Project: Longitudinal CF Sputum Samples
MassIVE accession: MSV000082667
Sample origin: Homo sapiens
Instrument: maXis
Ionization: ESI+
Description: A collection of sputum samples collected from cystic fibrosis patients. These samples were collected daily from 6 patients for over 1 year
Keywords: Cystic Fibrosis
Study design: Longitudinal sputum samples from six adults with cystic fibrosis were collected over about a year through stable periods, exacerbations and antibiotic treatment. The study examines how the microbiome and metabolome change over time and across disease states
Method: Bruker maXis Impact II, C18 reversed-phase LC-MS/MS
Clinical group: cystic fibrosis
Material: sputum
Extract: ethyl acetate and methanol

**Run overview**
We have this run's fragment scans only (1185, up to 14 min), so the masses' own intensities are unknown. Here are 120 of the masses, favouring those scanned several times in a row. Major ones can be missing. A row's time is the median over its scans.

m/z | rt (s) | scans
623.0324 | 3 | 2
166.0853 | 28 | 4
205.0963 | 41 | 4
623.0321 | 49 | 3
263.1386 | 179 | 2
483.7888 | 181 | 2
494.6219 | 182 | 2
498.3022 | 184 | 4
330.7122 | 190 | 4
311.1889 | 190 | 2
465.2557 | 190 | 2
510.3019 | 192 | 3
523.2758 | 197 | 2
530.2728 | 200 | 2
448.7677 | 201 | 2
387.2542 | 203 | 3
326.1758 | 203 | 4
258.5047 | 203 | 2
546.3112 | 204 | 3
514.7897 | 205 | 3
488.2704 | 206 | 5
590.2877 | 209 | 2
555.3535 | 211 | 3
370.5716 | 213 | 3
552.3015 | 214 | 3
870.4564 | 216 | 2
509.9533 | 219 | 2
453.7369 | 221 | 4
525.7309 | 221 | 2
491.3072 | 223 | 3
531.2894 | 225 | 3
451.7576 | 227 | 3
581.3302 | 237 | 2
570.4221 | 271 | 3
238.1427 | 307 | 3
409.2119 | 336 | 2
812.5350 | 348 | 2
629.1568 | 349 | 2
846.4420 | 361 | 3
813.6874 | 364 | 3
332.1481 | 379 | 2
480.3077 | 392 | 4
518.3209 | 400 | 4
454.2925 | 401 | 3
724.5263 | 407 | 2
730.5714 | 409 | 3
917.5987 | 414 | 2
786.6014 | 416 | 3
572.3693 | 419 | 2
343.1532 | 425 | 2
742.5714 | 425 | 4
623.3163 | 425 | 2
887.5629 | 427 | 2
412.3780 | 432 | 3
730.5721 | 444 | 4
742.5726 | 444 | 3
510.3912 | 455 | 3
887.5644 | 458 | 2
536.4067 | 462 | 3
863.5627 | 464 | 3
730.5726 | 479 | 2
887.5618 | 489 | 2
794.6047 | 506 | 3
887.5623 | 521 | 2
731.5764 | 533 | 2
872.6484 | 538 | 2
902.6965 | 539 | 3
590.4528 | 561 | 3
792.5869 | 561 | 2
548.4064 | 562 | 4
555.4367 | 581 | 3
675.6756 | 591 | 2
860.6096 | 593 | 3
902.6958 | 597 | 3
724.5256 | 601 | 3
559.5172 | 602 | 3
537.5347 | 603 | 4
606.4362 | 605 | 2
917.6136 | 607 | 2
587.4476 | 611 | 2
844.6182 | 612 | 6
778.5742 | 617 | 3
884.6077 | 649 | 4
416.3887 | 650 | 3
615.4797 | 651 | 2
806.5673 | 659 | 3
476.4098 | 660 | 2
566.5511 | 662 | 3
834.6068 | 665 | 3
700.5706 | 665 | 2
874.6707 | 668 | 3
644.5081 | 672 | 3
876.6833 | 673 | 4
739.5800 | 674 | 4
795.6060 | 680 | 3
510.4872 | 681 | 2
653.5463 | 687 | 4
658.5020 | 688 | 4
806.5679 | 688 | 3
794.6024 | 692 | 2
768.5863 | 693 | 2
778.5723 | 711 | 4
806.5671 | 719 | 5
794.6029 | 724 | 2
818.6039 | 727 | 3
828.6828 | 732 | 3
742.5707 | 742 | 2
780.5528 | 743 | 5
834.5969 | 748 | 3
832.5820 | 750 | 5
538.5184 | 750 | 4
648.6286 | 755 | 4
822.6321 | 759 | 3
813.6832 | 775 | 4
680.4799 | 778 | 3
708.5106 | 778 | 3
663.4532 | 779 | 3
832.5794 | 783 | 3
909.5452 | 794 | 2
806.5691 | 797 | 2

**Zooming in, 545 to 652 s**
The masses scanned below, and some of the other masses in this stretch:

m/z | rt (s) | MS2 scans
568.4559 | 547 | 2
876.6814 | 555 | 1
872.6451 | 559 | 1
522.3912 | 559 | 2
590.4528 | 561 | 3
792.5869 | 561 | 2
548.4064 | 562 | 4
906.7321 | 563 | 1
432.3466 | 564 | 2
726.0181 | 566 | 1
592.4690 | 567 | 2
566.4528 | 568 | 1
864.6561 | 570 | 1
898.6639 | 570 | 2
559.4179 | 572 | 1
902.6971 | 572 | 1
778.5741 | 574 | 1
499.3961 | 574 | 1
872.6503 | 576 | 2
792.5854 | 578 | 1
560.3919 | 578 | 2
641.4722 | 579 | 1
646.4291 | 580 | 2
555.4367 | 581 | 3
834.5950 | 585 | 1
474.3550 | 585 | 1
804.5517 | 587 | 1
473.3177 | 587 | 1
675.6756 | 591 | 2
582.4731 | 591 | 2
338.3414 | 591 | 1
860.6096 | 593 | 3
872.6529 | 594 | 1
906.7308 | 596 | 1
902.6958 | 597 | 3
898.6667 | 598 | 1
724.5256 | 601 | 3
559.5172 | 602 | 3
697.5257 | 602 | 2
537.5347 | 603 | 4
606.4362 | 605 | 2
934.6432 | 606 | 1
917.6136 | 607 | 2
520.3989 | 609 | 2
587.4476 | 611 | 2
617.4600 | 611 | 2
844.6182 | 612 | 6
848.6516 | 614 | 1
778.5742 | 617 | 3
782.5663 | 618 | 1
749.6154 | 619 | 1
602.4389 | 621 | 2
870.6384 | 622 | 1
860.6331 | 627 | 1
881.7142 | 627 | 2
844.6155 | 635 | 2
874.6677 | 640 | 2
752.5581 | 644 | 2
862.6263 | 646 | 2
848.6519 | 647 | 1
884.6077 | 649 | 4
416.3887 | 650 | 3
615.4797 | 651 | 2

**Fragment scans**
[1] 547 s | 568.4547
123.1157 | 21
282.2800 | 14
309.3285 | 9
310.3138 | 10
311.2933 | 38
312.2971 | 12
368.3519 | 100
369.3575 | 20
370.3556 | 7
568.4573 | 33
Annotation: Ion formula probably C33H62NO6+. This scan alone may not settle the call.

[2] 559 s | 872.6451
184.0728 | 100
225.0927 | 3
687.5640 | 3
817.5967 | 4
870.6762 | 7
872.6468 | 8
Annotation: Tentatively the lipid PC O-44:9 (C52H88NO7P, [M+H]+). What was isolated is the M+2 isotope of that ion. Estimated probability 0.51.

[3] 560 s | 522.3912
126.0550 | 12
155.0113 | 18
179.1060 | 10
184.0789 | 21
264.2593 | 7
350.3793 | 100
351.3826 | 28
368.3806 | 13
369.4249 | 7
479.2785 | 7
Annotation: Composition C27H57NO6P+; not identified further.

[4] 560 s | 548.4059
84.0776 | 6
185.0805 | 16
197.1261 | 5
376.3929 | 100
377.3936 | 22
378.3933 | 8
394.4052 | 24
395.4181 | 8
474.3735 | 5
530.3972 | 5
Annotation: Ion formula probably C29H59NO6P+. This scan alone may not settle the call. Estimated probability 0.81.
Assigned peaks: m/z 376.3929 C26H50N+

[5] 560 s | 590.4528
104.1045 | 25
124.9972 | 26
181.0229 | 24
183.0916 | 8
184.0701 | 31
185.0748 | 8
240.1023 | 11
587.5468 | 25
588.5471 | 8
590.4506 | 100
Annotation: Ion formula probably C32H65NO6P+. This scan alone may not settle the call. Much of the strong signal is not assigned to this ion.

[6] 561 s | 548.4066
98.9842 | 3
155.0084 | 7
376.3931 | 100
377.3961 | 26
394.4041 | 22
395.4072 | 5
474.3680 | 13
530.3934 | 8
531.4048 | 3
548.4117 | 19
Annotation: Ion formula probably C29H59NO6P+. This scan alone may not settle the call.

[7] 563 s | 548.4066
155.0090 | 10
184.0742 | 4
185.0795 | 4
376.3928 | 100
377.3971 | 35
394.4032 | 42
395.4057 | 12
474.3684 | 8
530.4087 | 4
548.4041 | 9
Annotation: Likely the lipid LPE O-24:2 (C29H58NO6P, [M+H]+). Estimated probability 0.80.
Assigned peaks: m/z 548.4041 precursor; m/z 474.3684 C26H53NO4P+ (C3H6O2 lost); m/z 394.4032 C26H52NO+; m/z 376.3928 C26H50N+; m/z 155.0090 C3H8O5P+

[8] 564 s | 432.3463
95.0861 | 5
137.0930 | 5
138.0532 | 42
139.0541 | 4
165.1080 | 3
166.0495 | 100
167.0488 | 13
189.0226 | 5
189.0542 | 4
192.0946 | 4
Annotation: Ion formula probably C27H46NO3+. Estimated probability 0.78.
Assigned peaks: m/z 167.0488 C12H7O+; m/z 166.0495 C8H8NO3+; m/z 138.0532 C7H8NO2+

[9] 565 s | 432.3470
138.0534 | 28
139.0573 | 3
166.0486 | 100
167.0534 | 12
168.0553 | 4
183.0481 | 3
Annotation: Likely formula C27H45NO3 ([M+H]+, ion C27H46NO3+). Estimated probability 0.87.
Assigned peaks: m/z 166.0486 C8H8NO3+; m/z 138.0534 C7H8NO2+

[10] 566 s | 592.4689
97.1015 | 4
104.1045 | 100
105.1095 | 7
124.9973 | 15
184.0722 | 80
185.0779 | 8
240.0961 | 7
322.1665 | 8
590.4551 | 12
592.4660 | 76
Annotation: Composition C32H67NO6P+; not identified further. This scan alone may not settle the call.

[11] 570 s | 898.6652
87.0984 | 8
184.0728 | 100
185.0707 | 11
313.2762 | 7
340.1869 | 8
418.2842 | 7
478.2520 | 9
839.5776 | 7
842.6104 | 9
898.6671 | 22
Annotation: Ion formula probably C54H93NO7P+. This scan alone may not settle the call. Estimated probability 0.72.

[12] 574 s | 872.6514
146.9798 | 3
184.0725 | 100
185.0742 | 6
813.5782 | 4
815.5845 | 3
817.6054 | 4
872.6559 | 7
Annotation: Ion formula probably C52H91NO7P+. This scan alone may not settle the call. Estimated probability 0.73.
Assigned peaks: m/z 872.6559 precursor; m/z 817.6054 C49H86O7P+ (C3H5N lost)

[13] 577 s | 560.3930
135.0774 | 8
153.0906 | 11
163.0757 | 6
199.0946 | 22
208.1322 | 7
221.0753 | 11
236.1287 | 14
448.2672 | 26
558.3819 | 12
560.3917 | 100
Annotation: Small ions: 153.0906 C9H13O2+.

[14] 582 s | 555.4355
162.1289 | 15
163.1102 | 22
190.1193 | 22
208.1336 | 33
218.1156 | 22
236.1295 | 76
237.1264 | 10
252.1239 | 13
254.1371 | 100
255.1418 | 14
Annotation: Ion formula probably C31H59N2O6+. Another ion of the same compound would help confirm this. Estimated probability 0.64.
Assigned peaks: m/z 254.1371 C13H20NO4+; m/z 237.1264 C17H17O+; m/z 236.1295 C16H16N2+•; m/z 218.1156 C13H16NO2+; m/z 163.1102 C11H15O+

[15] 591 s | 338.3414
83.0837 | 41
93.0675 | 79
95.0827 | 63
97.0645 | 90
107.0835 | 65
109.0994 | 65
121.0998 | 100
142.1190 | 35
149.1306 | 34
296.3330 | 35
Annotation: Composition C22H44NO+; not identified further.

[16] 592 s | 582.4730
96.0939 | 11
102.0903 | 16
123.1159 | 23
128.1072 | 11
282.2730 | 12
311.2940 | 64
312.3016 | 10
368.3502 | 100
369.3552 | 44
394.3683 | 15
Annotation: Ion formula probably C34H64NO6+. This scan alone may not settle the call.

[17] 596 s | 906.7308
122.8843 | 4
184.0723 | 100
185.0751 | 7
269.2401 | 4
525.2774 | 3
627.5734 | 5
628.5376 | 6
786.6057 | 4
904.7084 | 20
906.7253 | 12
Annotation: Likely formula C54H100NO7P ([M+H]+, ion C54H101NO7P+). Estimated probability 0.90. Likely class: Glycerophospholipids.
Assigned peaks: m/z 906.7253 precursor; m/z 628.5376 C37H75NO4P+

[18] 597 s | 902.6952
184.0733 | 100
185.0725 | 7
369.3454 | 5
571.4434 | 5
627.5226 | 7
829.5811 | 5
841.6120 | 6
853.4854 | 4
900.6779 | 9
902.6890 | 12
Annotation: Ion formula probably C54H97NO7P+. Estimated probability 0.67.
Assigned peaks: m/z 902.6890 precursor; m/z 571.4434 C33H64O5P+

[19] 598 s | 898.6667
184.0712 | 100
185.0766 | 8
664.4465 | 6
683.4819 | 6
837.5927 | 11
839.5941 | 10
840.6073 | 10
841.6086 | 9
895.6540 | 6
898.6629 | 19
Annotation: Ion formula probably C54H93NO7P+. Estimated probability 0.77.
Assigned peaks: m/z 898.6629 precursor; m/z 837.5927 C51H84NO6P+•

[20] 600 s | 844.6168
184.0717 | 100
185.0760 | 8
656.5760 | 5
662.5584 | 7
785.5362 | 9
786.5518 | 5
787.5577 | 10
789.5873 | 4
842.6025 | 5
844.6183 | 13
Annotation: Ion formula probably C48H88NNaO7P+. Estimated probability 0.52.
Assigned peaks: m/z 844.6183 precursor; m/z 785.5362 C45H79NaO7P+ (C3H9N lost)

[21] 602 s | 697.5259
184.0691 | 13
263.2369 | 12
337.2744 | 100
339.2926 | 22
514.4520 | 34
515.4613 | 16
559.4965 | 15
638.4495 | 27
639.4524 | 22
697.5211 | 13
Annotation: Composition C37H75N2NaO6P+; not identified further. Estimated probability 0.92.
Assigned peaks: m/z 697.5211 precursor; m/z 638.4495 C34H66NNaO6P+ (C3H9N lost)

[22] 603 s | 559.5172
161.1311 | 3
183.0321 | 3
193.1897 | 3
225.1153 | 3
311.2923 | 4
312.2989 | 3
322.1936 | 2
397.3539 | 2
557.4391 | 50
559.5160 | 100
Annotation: Ion formula probably C34H68N2NaO2+. Another ion of the same compound would help confirm this.

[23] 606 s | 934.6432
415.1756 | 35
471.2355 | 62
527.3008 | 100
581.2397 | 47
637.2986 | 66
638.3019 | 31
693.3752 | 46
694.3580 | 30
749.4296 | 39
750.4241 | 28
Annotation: Ion formula probably C56H88NO10+. Another ion of the same compound would help confirm this. Estimated probability 0.68.
Assigned peaks: m/z 750.4241 C44H62O10+•; m/z 637.2986 C36H45O10+; m/z 527.3008 C34H41NO4+•; m/z 471.2355 C27H35O7+; m/z 415.1756 C26H25NO4+•

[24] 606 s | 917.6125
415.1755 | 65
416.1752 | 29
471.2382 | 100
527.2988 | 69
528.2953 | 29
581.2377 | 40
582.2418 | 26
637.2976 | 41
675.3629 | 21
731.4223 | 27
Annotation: Ion formula probably C56H85O10+. This scan alone may not settle the call.

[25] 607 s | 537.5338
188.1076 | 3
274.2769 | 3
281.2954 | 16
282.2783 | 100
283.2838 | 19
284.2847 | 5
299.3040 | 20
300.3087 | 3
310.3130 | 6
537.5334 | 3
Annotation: Tentatively N-[2-(hexadecanoylamino)ethyl]hexadecanamide, CCCCCCCCCCCCCCCC(=O)NCCNC(=O)CCCCCCCCCCCCCCC or a related isomer (C34H68N2O2, [M+H]+). Estimated probability 0.67. Likely class: Fatty Acyls.
Assigned peaks: m/z 537.5334 precursor; m/z 299.3040 C18H39N2O+; m/z 282.2783 C18H36NO+

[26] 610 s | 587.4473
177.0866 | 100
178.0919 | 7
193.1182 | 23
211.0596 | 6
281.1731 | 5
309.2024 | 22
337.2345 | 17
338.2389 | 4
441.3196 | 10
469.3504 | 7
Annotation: Not annotated.

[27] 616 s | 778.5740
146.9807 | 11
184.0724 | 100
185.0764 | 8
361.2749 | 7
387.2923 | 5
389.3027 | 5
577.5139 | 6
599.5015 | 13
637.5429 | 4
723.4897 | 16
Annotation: Likely formula C45H80NO7P ([M+H]+, ion C45H81NO7P+). Estimated probability 0.74.
Assigned peaks: m/z 577.5139 C37H69O4+; m/z 389.3027 C25H41O3+

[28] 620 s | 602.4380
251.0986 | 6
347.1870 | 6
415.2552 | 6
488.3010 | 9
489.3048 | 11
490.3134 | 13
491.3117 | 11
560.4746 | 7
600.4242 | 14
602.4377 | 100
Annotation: Ion formula probably C34H61NNaO6+. This scan alone may not settle the call.

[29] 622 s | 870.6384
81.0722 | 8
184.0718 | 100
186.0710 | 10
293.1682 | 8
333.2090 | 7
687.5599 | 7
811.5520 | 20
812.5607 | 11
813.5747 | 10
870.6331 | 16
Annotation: Likely the lipid PC 44:7 (C52H90NO8P, [M+H-H2O]+). This scan alone may not settle the call. Estimated probability 0.71.
Assigned peaks: m/z 870.6331 precursor; m/z 813.5747 C49H82O7P+ (C3H7N lost)

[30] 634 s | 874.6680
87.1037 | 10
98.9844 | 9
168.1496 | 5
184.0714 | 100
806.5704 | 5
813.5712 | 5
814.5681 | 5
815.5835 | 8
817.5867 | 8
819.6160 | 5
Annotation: Likely formula C52H92NO7P ([M+H]+, ion C52H93NO7P+). Estimated probability 0.75. Likely class: Glycerophospholipids.
Assigned peaks: m/z 819.6160 C49H88O7P+ (C3H5N lost); m/z 98.9844 H4O4P+

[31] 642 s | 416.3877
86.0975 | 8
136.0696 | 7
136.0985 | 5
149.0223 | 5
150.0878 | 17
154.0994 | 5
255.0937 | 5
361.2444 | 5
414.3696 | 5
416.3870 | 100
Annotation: Ion formula probably C28H50NO+. This scan alone may not settle the call.

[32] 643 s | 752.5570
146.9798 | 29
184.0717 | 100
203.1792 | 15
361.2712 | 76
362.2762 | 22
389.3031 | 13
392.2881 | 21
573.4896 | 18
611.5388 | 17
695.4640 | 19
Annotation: Composition C43H79NO7P+; not identified further. Estimated probability 0.93. Likely class: Glycerophospholipids.
Assigned peaks: m/z 392.2881 C20H43NO4P+; m/z 389.3031 C25H41O3+; m/z 361.2712 C23H37O3+

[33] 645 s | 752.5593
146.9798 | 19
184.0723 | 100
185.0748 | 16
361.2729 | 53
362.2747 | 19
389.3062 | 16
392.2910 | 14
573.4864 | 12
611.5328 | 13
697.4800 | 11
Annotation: Composition C43H79NO7P+; not identified further. Estimated probability 0.93. Likely class: Glycerophospholipids.
Assigned peaks: m/z 611.5328 C41H71O3+; m/z 389.3062 C28H39N+•

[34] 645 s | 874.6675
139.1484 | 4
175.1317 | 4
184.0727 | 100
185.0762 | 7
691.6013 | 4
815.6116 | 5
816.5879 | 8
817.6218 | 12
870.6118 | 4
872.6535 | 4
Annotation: ether phosphatidylcholine; PC O-44:7; C52H92NO7P; [M+H]+.
Assigned peaks: m/z 816.5879 C48H83NO7P+ (C4H10 lost); m/z 175.1317 C9H19O3+

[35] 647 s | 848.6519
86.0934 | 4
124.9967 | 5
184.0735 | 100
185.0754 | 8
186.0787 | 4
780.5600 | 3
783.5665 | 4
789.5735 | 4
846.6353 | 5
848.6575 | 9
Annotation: Likely formula C50H90NO7P ([M+H]+, ion C50H91NO7P+). This scan alone may not settle the call. Estimated probability 0.87.

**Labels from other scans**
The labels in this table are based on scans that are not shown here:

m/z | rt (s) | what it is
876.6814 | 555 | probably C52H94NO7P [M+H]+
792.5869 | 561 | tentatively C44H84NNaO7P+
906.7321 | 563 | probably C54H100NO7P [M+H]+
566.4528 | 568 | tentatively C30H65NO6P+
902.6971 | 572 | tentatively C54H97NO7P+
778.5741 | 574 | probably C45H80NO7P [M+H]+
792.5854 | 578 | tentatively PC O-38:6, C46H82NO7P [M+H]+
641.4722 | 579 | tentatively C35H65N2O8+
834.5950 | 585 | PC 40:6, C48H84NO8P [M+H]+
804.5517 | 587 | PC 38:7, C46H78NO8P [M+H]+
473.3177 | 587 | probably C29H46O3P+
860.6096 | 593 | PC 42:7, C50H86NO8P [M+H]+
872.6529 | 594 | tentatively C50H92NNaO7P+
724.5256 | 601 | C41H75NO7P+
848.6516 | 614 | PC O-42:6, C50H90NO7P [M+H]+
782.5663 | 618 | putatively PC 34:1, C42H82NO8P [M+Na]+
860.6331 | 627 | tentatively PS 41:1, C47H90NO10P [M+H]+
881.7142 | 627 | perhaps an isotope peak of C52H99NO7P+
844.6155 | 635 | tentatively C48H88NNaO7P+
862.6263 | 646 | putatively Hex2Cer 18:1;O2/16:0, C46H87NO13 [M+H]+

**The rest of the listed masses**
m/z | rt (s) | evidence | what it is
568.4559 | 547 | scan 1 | tentatively C33H62NO6+
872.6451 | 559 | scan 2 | perhaps an isotope peak of C52H89NO7P+
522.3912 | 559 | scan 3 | probably C27H57NO6P+
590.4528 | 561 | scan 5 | tentatively C32H65NO6P+ (the spectrum may be mixed)
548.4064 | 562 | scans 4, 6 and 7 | likely LPE O-24:2, C29H58NO6P [M+H]+
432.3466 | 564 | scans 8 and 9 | probably C27H45NO3 [M+H]+
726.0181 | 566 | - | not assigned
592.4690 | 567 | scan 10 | probably C32H67NO6P+
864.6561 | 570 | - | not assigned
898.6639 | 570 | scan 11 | tentatively C54H93NO7P+
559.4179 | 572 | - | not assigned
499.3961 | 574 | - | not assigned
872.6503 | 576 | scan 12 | tentatively C52H91NO7P+
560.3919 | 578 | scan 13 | not assigned
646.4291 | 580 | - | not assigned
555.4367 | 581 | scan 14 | tentatively C31H59N2O6+
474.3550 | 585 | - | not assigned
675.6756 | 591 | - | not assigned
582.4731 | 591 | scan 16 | tentatively C34H64NO6+
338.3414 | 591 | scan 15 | probably C22H44NO+
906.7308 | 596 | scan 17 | probably C54H100NO7P [M+H]+
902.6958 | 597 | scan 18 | tentatively C54H97NO7P+
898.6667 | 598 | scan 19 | tentatively C54H93NO7P+
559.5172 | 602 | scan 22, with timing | probably [M+Na]+ of the molecule that gives 537.5347 (tentatively N-[2-(hexadecanoylamino)ethyl]hexadecanamide or an isomer), usually a lab contaminant
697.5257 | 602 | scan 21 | C37H75N2NaO6P+
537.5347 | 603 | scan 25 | tentatively N-[2-(hexadecanoylamino)ethyl]hexadecanamide or an isomer, C34H68N2O2 [M+H]+, usually a lab contaminant
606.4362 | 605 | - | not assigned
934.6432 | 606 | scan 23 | tentatively C56H88NO10+
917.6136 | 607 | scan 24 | tentatively C56H85O10+
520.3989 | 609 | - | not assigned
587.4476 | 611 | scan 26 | not assigned
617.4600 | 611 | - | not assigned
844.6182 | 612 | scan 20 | tentatively C48H88NNaO7P+
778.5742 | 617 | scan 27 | probably C45H80NO7P [M+H]+
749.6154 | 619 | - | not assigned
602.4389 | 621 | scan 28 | tentatively C34H61NNaO6+
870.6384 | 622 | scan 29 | likely PC 44:7, C52H90NO8P [M+H-H2O]+
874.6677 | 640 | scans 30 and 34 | PC O-44:7, C52H92NO7P [M+H]+
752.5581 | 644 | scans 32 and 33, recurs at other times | C43H79NO7P+ (perhaps background, or a peak's tail)
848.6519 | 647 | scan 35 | probably C50H90NO7P [M+H]+
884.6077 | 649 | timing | probably [M+Na]+ of the molecule that gives 862.6263 (putatively Hex2Cer 18:1;O2/16:0)
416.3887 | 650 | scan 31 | tentatively C28H50NO+
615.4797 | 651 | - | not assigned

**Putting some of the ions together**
- At 603 s, 2 masses probably come from one molecule, tentatively N-[2-(hexadecanoylamino)ethyl]hexadecanamide or an isomer (C34H68N2O2), usually a lab contaminant: 537.5347 [M+H]+ and 559.5172 [M+Na]+.
- At 646 s, 2 masses probably come from one molecule, putatively Hex2Cer 18:1;O2/16:0 (C46H87NO13): 862.6263 [M+H]+ and 884.6077 [M+Na]+.